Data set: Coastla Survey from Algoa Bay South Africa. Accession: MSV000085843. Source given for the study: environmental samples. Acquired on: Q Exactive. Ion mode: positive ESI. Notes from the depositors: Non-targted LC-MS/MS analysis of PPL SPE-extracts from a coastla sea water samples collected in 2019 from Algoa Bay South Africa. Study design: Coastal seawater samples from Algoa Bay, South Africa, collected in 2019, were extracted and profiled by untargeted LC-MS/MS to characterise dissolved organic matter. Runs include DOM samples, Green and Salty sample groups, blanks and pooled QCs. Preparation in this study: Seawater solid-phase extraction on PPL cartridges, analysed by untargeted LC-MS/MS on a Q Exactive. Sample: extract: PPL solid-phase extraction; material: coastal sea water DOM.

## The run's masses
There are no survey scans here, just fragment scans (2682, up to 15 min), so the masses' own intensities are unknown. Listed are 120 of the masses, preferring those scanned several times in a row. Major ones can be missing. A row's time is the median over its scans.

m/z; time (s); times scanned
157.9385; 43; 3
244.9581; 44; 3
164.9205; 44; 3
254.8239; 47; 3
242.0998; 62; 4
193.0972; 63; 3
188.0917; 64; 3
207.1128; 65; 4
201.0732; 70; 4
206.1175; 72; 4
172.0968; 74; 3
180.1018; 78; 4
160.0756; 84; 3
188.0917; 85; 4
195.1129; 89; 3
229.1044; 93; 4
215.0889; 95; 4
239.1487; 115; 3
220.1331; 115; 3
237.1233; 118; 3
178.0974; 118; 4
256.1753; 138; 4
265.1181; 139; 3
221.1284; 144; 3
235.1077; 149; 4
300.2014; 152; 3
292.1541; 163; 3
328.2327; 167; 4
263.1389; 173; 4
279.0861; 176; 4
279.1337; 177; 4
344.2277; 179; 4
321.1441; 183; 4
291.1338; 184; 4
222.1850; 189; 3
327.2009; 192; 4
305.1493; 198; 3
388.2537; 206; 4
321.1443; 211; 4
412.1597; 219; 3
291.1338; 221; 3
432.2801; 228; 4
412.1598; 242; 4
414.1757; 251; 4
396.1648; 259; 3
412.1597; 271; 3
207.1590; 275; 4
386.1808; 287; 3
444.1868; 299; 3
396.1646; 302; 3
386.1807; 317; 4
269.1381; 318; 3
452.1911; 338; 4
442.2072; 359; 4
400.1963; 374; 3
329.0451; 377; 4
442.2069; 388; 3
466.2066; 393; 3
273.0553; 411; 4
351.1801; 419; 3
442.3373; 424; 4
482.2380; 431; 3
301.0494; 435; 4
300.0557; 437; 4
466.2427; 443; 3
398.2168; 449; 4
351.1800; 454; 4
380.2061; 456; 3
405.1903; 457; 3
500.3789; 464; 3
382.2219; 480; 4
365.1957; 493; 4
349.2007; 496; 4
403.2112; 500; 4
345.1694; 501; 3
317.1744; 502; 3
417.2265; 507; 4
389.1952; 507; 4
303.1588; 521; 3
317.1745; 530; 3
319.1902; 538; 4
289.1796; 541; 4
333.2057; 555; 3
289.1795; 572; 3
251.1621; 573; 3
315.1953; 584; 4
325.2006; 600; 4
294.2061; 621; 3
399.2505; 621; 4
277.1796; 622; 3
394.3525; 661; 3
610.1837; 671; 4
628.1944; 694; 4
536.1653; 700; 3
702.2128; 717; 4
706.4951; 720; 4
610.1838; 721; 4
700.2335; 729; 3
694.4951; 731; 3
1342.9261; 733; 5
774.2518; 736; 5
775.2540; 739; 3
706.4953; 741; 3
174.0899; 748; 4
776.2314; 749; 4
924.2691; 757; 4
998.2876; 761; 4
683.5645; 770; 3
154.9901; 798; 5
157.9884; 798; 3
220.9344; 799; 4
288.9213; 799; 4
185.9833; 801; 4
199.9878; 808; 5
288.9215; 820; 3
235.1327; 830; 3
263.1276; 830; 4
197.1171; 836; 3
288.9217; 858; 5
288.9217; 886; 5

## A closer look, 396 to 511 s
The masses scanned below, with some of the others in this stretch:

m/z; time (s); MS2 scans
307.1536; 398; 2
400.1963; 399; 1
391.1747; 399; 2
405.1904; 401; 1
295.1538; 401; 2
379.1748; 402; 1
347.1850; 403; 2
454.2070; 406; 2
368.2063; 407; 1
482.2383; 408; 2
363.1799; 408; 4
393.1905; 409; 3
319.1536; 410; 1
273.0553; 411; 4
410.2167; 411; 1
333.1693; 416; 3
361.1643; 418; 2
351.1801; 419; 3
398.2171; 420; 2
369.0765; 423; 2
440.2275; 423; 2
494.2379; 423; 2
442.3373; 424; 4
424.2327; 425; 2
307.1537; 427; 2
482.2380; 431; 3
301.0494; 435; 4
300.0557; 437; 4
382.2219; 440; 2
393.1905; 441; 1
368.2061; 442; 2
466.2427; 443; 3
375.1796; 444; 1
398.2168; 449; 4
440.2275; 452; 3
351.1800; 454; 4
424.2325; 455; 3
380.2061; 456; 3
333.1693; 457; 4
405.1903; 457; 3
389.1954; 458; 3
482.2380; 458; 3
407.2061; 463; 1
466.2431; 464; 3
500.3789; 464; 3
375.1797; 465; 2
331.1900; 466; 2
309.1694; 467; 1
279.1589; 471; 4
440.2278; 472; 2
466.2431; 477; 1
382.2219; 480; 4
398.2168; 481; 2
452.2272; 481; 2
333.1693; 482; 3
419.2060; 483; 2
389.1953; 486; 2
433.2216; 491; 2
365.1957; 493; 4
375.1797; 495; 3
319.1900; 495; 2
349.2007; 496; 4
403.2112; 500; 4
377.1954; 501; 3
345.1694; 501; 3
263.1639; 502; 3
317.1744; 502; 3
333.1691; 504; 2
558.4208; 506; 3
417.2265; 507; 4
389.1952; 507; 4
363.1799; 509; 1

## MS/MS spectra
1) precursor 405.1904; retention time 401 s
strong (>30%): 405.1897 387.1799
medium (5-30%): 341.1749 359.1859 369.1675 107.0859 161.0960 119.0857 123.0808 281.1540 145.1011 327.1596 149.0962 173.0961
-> Composition C22H29O7+; not identified further.
Fragment ions:
- 405.1897 C22H29O7+ precursor
- 387.1799 C22H27O6+
- 359.1859 C21H27O5+
- 341.1749 C21H25O4+
- 327.1596 C20H23O4+
- 281.1540 C19H21O2+
- 119.0857 C9H11+
- 107.0859 C8H11+

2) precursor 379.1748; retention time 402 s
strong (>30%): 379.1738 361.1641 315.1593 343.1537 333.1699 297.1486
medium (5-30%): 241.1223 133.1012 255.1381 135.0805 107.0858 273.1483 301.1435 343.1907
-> Composition C20H27O7+; not identified further.
Fragment ions:
- 379.1738 C20H27O7+ precursor
- 361.1641 C20H25O6+
- 343.1537 C20H23O5+
- 333.1699 C19H25O5+
- 315.1593 C19H23O4+
- 301.1435 C18H21O4+
- 297.1486 C19H21O3+
- 273.1483 C17H21O3+
- 255.1381 C17H19O2+
- 241.1223 C16H17O2+
- 107.0858 C8H11+

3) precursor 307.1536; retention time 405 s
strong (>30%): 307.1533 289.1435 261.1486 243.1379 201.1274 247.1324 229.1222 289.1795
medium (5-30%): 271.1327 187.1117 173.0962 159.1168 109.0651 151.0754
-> Composition C17H23O5+; not identified further.
Fragment ions:
- 307.1533 C17H23O5+ precursor
- 289.1435 C17H21O4+
- 271.1327 C17H19O3+
- 261.1486 C16H21O3+
- 247.1324 C15H19O3+
- 243.1379 C16H19O2+
- 229.1222 C15H17O2+
- 201.1274 C14H17O+
- 187.1117 C13H15O+
- 159.1168 C12H15+
- 151.0754 C9H11O2+
- 109.0651 C7H9O+

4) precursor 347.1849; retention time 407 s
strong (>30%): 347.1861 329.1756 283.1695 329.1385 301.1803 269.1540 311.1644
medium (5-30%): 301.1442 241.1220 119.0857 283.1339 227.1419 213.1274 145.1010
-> Composition C20H27O5+; not identified further.
Fragment ions:
- 347.1861 C20H27O5+ precursor
- 329.1756 C20H25O4+
- 311.1644 C20H23O3+
- 301.1803 C19H25O3+
- 301.1442 C18H21O4+
- 283.1695 C19H23O2+
- 283.1339 C18H19O3+
- 269.1540 C18H21O2+
- 241.1220 C16H17O2+
- 213.1274 C15H17O+
- 119.0857 C9H11+

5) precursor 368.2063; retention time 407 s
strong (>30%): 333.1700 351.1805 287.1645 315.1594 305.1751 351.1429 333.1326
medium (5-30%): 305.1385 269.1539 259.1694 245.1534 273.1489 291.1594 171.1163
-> C19H30NO6+; most likely C19H26O6 as [M+NH4]+. No structure assigned.
Fragment ions:
- 351.1805 C19H27O6+
- 333.1700 C19H25O5+
- 315.1594 C19H23O4+
- 305.1751 C18H25O4+
- 305.1385 C17H21O5+
- 291.1594 C17H23O4+
- 287.1645 C18H23O3+
- 273.1489 C17H21O3+
- 269.1539 C18H21O2+
- 259.1694 C17H23O2+
- 245.1534 C16H21O2+
- 171.1163 C13H15+

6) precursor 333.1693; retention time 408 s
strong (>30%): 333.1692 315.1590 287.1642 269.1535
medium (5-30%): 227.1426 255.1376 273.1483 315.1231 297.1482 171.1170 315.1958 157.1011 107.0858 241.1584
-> Composition C19H25O5+; not identified further.
Fragment ions:
- 333.1692 C19H25O5+ precursor
- 315.1590 C19H23O4+
- 297.1482 C19H21O3+
- 287.1642 C18H23O3+
- 273.1483 C17H21O3+
- 269.1535 C18H21O2+
- 255.1376 C17H19O2+
- 241.1584 C17H21O+
- 227.1426 C16H19O+
- 171.1170 C13H15+
- 157.1011 C12H13+
- 107.0858 C8H11+

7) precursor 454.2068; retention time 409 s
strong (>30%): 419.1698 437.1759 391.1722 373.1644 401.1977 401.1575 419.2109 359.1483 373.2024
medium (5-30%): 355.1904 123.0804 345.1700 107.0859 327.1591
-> C22H32NO9+; most likely C22H28O9 as [M+NH4]+. No structure assigned.
Fragment ions:
- 419.1698 C22H27O8+
- 373.1644 C21H25O6+
- 359.1483 C20H23O6+
- 345.1700 C20H25O5+
- 327.1591 C20H23O4+
- 107.0859 C8H11+

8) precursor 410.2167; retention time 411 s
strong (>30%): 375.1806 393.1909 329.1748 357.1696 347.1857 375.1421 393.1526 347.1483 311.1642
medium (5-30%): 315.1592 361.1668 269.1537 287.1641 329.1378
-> C21H32NO7+; most likely C21H28O7 as [M+NH4]+. No structure assigned.
Fragment ions:
- 393.1909 C21H29O7+
- 375.1806 C21H27O6+
- 357.1696 C21H25O5+
- 347.1857 C20H27O5+
- 347.1483 C19H23O6+
- 329.1748 C20H25O4+
- 329.1378 C19H21O5+
- 315.1592 C19H23O4+
- 311.1642 C20H23O3+
- 287.1641 C18H23O3+
- 269.1537 C18H21O2+

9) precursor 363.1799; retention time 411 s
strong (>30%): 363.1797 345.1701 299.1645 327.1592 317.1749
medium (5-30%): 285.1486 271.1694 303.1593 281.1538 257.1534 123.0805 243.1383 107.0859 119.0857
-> Composition C20H27O6+; not identified further.
Fragment ions:
- 363.1797 C20H27O6+ precursor
- 345.1701 C20H25O5+
- 327.1592 C20H23O4+
- 317.1749 C19H25O4+
- 303.1593 C18H23O4+
- 299.1645 C19H23O3+
- 285.1486 C18H21O3+
- 281.1538 C19H21O2+
- 271.1694 C18H23O2+
- 257.1534 C17H21O2+
- 243.1383 C16H19O2+
- 119.0857 C9H11+
- 107.0859 C8H11+

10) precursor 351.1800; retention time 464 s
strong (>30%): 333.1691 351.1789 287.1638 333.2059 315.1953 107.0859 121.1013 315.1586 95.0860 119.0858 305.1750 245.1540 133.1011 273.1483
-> C19H27O6+; most likely C19H26O6 as [M+H]+. No structure assigned.
Fragment ions:
- 351.1789 C19H27O6+ precursor
- 333.1691 C19H25O5+
- 315.1586 C19H23O4+
- 305.1750 C18H25O4+
- 287.1638 C18H23O3+
- 273.1483 C17H21O3+
- 245.1540 C16H21O2+
- 119.0858 C9H11+
- 107.0859 C8H11+
- 95.0860 C7H11+

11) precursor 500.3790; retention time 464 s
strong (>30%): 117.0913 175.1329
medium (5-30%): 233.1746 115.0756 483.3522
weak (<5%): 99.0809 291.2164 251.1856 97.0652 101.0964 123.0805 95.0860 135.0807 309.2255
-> Likely PPG (8), CC(O)COC(C)COC(C)COC(C)COC(C)COC(C)COC(C)COC(C)CO (C24H50O9, [M+NH4]+).
Fragment ions:
- 483.3522 C24H51O9+
- 233.1746 C12H25O4+
- 175.1329 C9H19O3+
- 117.0913 C6H13O2+
- 115.0756 C6H11O2+
- 99.0809 C6H11O+
Chance of each structure for C24H50O9 [M+NH4]+:
- PPG (8), CC(O)COC(C)COC(C)COC(C)COC(C)COC(C)COC(C)COC(C)CO: 0.75
- OCCCOCCCOCCCOCCCOCCCOCCCOCCCOCCCO: 0.05
- CC(O)COC(C)COC(C)COC(C)COCC(C)OCC(C)OCC(C)OCC(C)O: 0.04
- something else: 0.16

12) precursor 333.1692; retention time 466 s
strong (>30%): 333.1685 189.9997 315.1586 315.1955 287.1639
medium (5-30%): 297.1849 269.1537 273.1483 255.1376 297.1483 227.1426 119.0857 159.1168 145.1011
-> Composition C19H25O5+; not identified further.
Fragment ions:
- 333.1685 C19H25O5+ precursor
- 315.1586 C19H23O4+
- 297.1483 C19H21O3+
- 287.1639 C18H23O3+
- 273.1483 C17H21O3+
- 269.1537 C18H21O2+
- 255.1376 C17H19O2+
- 227.1426 C16H19O+
- 159.1168 C12H15+
- 119.0857 C9H11+

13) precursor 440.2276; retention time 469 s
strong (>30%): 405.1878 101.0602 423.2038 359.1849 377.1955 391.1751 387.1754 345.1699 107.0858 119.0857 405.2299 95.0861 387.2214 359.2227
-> C22H34NO8+; most likely C22H30O8 as [M+NH4]+. No structure assigned.
Fragment ions:
- 391.1751 C21H27O7+
- 377.1955 C21H29O6+
- 359.1849 C21H27O5+
- 345.1699 C20H25O5+
- 119.0857 C9H11+
- 107.0858 C8H11+
- 101.0602 C5H9O2+
- 95.0861 C7H11+

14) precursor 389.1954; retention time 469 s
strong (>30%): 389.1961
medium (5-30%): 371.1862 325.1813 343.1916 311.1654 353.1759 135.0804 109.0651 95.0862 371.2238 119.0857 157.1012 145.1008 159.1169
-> C22H29O6+; most likely C22H28O6 as [M+H]+. No structure assigned.
Fragment ions:
- 389.1961 C22H29O6+ precursor
- 371.1862 C22H27O5+
- 353.1759 C22H25O4+
- 159.1169 C12H15+
- 157.1012 C12H13+
- 119.0857 C9H11+
- 109.0651 C7H9O+
- 95.0862 C7H11+

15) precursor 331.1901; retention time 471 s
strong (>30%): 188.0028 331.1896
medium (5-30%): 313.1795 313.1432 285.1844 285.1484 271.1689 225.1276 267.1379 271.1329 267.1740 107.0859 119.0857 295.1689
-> Composition C20H27O4+; not identified further.

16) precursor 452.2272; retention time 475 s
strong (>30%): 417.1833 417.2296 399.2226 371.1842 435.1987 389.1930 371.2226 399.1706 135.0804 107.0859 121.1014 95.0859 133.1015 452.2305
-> C23H34NO8+; most likely C23H30O8 as [M+NH4]+. No structure assigned.
Fragment ions:
- 452.2305 C23H34NO8+ precursor
- 107.0859 C8H11+
- 95.0859 C7H11+

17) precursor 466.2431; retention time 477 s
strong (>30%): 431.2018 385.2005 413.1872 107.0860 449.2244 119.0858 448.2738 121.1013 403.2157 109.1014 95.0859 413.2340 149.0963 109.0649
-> C24H36NO8+; most likely C24H32O8 as [M+NH4]+. No structure assigned.
Fragment ions:
- 385.2005 C23H29O5+
- 119.0858 C9H11+
- 109.1014 C8H13+
- 109.0649 C7H9O+
- 107.0860 C8H11+
- 95.0859 C7H11+

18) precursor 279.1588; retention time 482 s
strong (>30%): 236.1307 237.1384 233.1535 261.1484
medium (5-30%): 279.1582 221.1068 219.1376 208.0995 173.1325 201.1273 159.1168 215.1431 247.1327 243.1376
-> C16H23O4+; most likely C16H22O4 as [M+H]+. No structure assigned. Some main peaks are unassigned, so the spectrum may be mixed.

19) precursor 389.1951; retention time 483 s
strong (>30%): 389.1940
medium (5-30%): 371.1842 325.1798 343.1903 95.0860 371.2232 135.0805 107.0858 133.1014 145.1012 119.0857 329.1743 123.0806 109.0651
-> C22H29O6+; most likely C22H28O6 as [M+H]+. No structure assigned.
Fragment ions:
- 389.1940 C22H29O6+ precursor
- 343.1903 C21H27O4+
- 329.1743 C20H25O4+
- 325.1798 C21H25O3+
- 119.0857 C9H11+
- 109.0651 C7H9O+
- 107.0858 C8H11+
- 95.0860 C7H11+

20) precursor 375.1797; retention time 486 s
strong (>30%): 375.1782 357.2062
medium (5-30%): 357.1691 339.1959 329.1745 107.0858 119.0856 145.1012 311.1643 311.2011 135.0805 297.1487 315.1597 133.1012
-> Composition C21H27O6+; not identified further.
Fragment ions:
- 375.1782 C21H27O6+ precursor
- 357.1691 C21H25O5+
- 329.1745 C20H25O4+
- 315.1597 C19H23O4+
- 311.1643 C20H23O3+
- 297.1487 C19H21O3+
- 119.0856 C9H11+
- 107.0858 C8H11+

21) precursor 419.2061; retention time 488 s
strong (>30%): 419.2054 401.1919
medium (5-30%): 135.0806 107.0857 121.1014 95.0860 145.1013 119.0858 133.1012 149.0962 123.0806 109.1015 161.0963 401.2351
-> C23H31O7+; most likely C23H30O7 as [M+H]+. No structure assigned.
Fragment ions:
- 419.2054 C23H31O7+ precursor
- 119.0858 C9H11+
- 109.1015 C8H13+
- 107.0857 C8H11+
- 95.0860 C7H11+

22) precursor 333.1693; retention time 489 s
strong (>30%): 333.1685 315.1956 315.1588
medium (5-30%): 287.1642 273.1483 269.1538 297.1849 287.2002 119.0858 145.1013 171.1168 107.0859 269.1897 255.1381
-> Composition C19H25O5+; not identified further.
Fragment ions:
- 333.1685 C19H25O5+ precursor
- 315.1588 C19H23O4+
- 287.1642 C18H23O3+
- 273.1483 C17H21O3+
- 269.1538 C18H21O2+
- 255.1381 C17H19O2+
- 171.1168 C13H15+
- 119.0858 C9H11+
- 107.0859 C8H11+

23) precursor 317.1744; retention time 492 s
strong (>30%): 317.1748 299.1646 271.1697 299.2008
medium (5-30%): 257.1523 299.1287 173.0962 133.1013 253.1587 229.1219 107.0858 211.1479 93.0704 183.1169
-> C19H25O4+; most likely C19H24O4 as [M+H]+. No structure assigned.
Fragment ions:
- 317.1748 C19H25O4+ precursor
- 299.1646 C19H23O3+
- 271.1697 C18H23O2+
- 253.1587 C18H21O+
- 229.1219 C15H17O2+
- 211.1479 C16H19+
- 183.1169 C14H15+
- 107.0858 C8H11+
- 93.0704 C7H9+

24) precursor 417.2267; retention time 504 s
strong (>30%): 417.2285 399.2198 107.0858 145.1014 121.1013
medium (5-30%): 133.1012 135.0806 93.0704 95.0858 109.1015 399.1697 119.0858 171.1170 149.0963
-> Composition C24H33O6+; not identified further.
Fragment ions:
- 417.2285 C24H33O6+ precursor
- 171.1170 C13H15+
- 119.0858 C9H11+
- 109.1015 C8H13+
- 107.0858 C8H11+
- 95.0858 C7H11+
- 93.0704 C7H9+

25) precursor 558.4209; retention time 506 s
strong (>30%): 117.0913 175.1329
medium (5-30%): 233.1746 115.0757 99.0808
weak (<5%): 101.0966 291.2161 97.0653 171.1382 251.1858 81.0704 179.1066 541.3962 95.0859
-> Tentatively PPG (9), CC(O)COC(C)COC(C)COC(C)COC(C)COC(C)COC(C)COC(C)COC(C)CO (C27H56O10, [M+NH4]+).
Fragment ions:
- 233.1746 C12H25O4+
- 175.1329 C9H19O3+
- 117.0913 C6H13O2+
- 115.0757 C6H11O2+
- 101.0966 C6H13O+
- 99.0808 C6H11O+
Chance of each structure for C27H56O10 [M+NH4]+:
- PPG (9), CC(O)COC(C)COC(C)COC(C)COC(C)COC(C)COC(C)COC(C)COC(C)CO: 0.66
- something else: 0.34

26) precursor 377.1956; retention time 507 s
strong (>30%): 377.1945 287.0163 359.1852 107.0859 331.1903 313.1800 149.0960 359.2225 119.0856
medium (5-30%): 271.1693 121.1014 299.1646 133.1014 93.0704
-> C21H29O6+; most likely C21H28O6 as [M+H]+. No structure assigned.
Fragment ions:
- 377.1945 C21H29O6+ precursor
- 359.1852 C21H27O5+
- 331.1903 C20H27O4+
- 313.1800 C20H25O3+
- 299.1646 C19H23O3+
- 271.1693 C18H23O2+
- 119.0856 C9H11+
- 107.0859 C8H11+
- 93.0704 C7H9+

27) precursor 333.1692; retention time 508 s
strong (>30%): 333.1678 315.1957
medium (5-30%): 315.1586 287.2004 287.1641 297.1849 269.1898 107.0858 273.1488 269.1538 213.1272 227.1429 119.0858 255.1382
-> Composition C19H25O5+; not identified further.
Fragment ions:
- 333.1678 C19H25O5+ precursor
- 315.1586 C19H23O4+
- 287.1641 C18H23O3+
- 273.1488 C17H21O3+
- 269.1538 C18H21O2+
- 255.1382 C17H19O2+
- 227.1429 C16H19O+
- 213.1272 C15H17O+
- 119.0858 C9H11+
- 107.0858 C8H11+

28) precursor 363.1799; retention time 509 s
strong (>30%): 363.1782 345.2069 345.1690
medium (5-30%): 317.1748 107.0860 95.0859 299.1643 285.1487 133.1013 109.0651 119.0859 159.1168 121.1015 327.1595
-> C20H27O6+; most likely C20H26O6 as [M+H]+. No structure assigned.
Fragment ions:
- 363.1782 C20H27O6+ precursor
- 345.1690 C20H25O5+
- 327.1595 C20H23O4+
- 317.1748 C19H25O4+
- 299.1643 C19H23O3+
- 285.1487 C18H21O3+
- 159.1168 C12H15+
- 119.0859 C9H11+
- 109.0651 C7H9O+
- 107.0860 C8H11+
- 95.0859 C7H11+

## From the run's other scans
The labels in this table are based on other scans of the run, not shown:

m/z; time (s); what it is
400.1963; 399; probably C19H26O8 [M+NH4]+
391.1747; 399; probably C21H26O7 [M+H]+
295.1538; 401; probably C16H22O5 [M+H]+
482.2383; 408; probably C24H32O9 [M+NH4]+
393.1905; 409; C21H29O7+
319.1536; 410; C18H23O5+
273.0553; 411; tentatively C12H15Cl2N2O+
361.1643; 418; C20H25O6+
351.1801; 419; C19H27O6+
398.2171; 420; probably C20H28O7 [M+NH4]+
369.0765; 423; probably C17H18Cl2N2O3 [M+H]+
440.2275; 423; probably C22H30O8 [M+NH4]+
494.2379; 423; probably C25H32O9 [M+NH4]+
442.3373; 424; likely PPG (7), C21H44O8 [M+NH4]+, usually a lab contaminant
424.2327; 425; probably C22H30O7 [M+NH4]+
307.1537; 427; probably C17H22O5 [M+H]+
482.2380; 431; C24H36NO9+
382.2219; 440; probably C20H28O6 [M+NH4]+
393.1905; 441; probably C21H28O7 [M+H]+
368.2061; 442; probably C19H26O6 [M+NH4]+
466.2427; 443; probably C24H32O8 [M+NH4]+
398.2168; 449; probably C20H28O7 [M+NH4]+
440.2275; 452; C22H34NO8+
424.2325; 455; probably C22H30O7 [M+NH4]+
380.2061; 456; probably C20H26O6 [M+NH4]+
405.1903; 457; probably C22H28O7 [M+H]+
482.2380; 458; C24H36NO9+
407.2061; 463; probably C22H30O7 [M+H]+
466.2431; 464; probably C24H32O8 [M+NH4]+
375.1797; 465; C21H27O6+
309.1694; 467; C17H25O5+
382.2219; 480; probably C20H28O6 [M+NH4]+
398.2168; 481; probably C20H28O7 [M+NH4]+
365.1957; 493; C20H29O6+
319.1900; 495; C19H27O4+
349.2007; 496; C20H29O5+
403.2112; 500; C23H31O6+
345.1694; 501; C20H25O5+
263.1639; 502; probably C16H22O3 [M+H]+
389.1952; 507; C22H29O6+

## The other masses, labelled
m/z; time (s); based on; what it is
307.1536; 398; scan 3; C17H23O5+
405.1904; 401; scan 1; C22H29O7+
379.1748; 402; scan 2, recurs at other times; C20H27O7+ (perhaps background, or a peak's tail)
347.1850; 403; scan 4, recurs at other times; C20H27O5+ (perhaps background, or a peak's tail)
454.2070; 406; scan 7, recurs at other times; probably C22H28O9 [M+NH4]+ (perhaps background, or a peak's tail)
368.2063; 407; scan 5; probably C19H26O6 [M+NH4]+
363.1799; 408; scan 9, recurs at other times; C20H27O6+ (perhaps background, or a peak's tail)
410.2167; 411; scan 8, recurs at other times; probably C21H28O7 [M+NH4]+ (perhaps background, or a peak's tail)
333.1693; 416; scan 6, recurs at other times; C19H25O5+ (perhaps background, or a peak's tail)
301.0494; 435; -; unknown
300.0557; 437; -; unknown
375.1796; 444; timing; probably [M+H-H2O]+ of the molecule that gives 393.1905 (C21H28O7)
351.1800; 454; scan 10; probably C19H26O6 [M+H]+
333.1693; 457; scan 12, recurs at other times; C19H25O5+ (perhaps background, or a peak's tail)
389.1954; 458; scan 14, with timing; probably [M+H-H2O]+ of the molecule that gives 424.2325 (C22H30O7)
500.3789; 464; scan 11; likely PPG (8), C24H50O9 [M+NH4]+, usually a lab contaminant
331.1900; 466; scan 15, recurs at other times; probably C20H27O4+ (perhaps background, or a peak's tail)
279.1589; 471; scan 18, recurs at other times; probably C16H22O4 [M+H]+ (the spectrum may be mixed) (perhaps background, or a peak's tail)
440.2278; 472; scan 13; probably C22H30O8 [M+NH4]+
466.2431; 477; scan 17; probably C24H32O8 [M+NH4]+
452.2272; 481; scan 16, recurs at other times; probably C23H30O8 [M+NH4]+ (perhaps background, or a peak's tail)
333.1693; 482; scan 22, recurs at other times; C19H25O5+ (perhaps background, or a peak's tail)
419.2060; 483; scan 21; probably C23H30O7 [M+H]+
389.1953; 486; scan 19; probably C22H28O6 [M+H]+
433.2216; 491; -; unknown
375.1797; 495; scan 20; C21H27O6+
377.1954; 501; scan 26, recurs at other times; probably C21H28O6 [M+H]+ (perhaps background, or a peak's tail)
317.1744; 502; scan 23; probably C19H24O4 [M+H]+
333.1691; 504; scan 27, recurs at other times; C19H25O5+ (perhaps background, or a peak's tail)
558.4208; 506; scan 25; tentatively PPG (9), C27H56O10 [M+NH4]+, usually a lab contaminant
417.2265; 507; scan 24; C24H33O6+
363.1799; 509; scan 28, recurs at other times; probably C20H26O6 [M+H]+ (perhaps background, or a peak's tail)

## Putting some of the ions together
- At 441 s, 2 masses probably come from one molecule, C21H28O7: 393.1905 [M+H]+ and 375.1796 [M+H-H2O]+.
- At 455 s, 2 masses probably come from one molecule, C22H30O7: 424.2325 [M+NH4]+ and 389.1954 [M+H-H2O]+.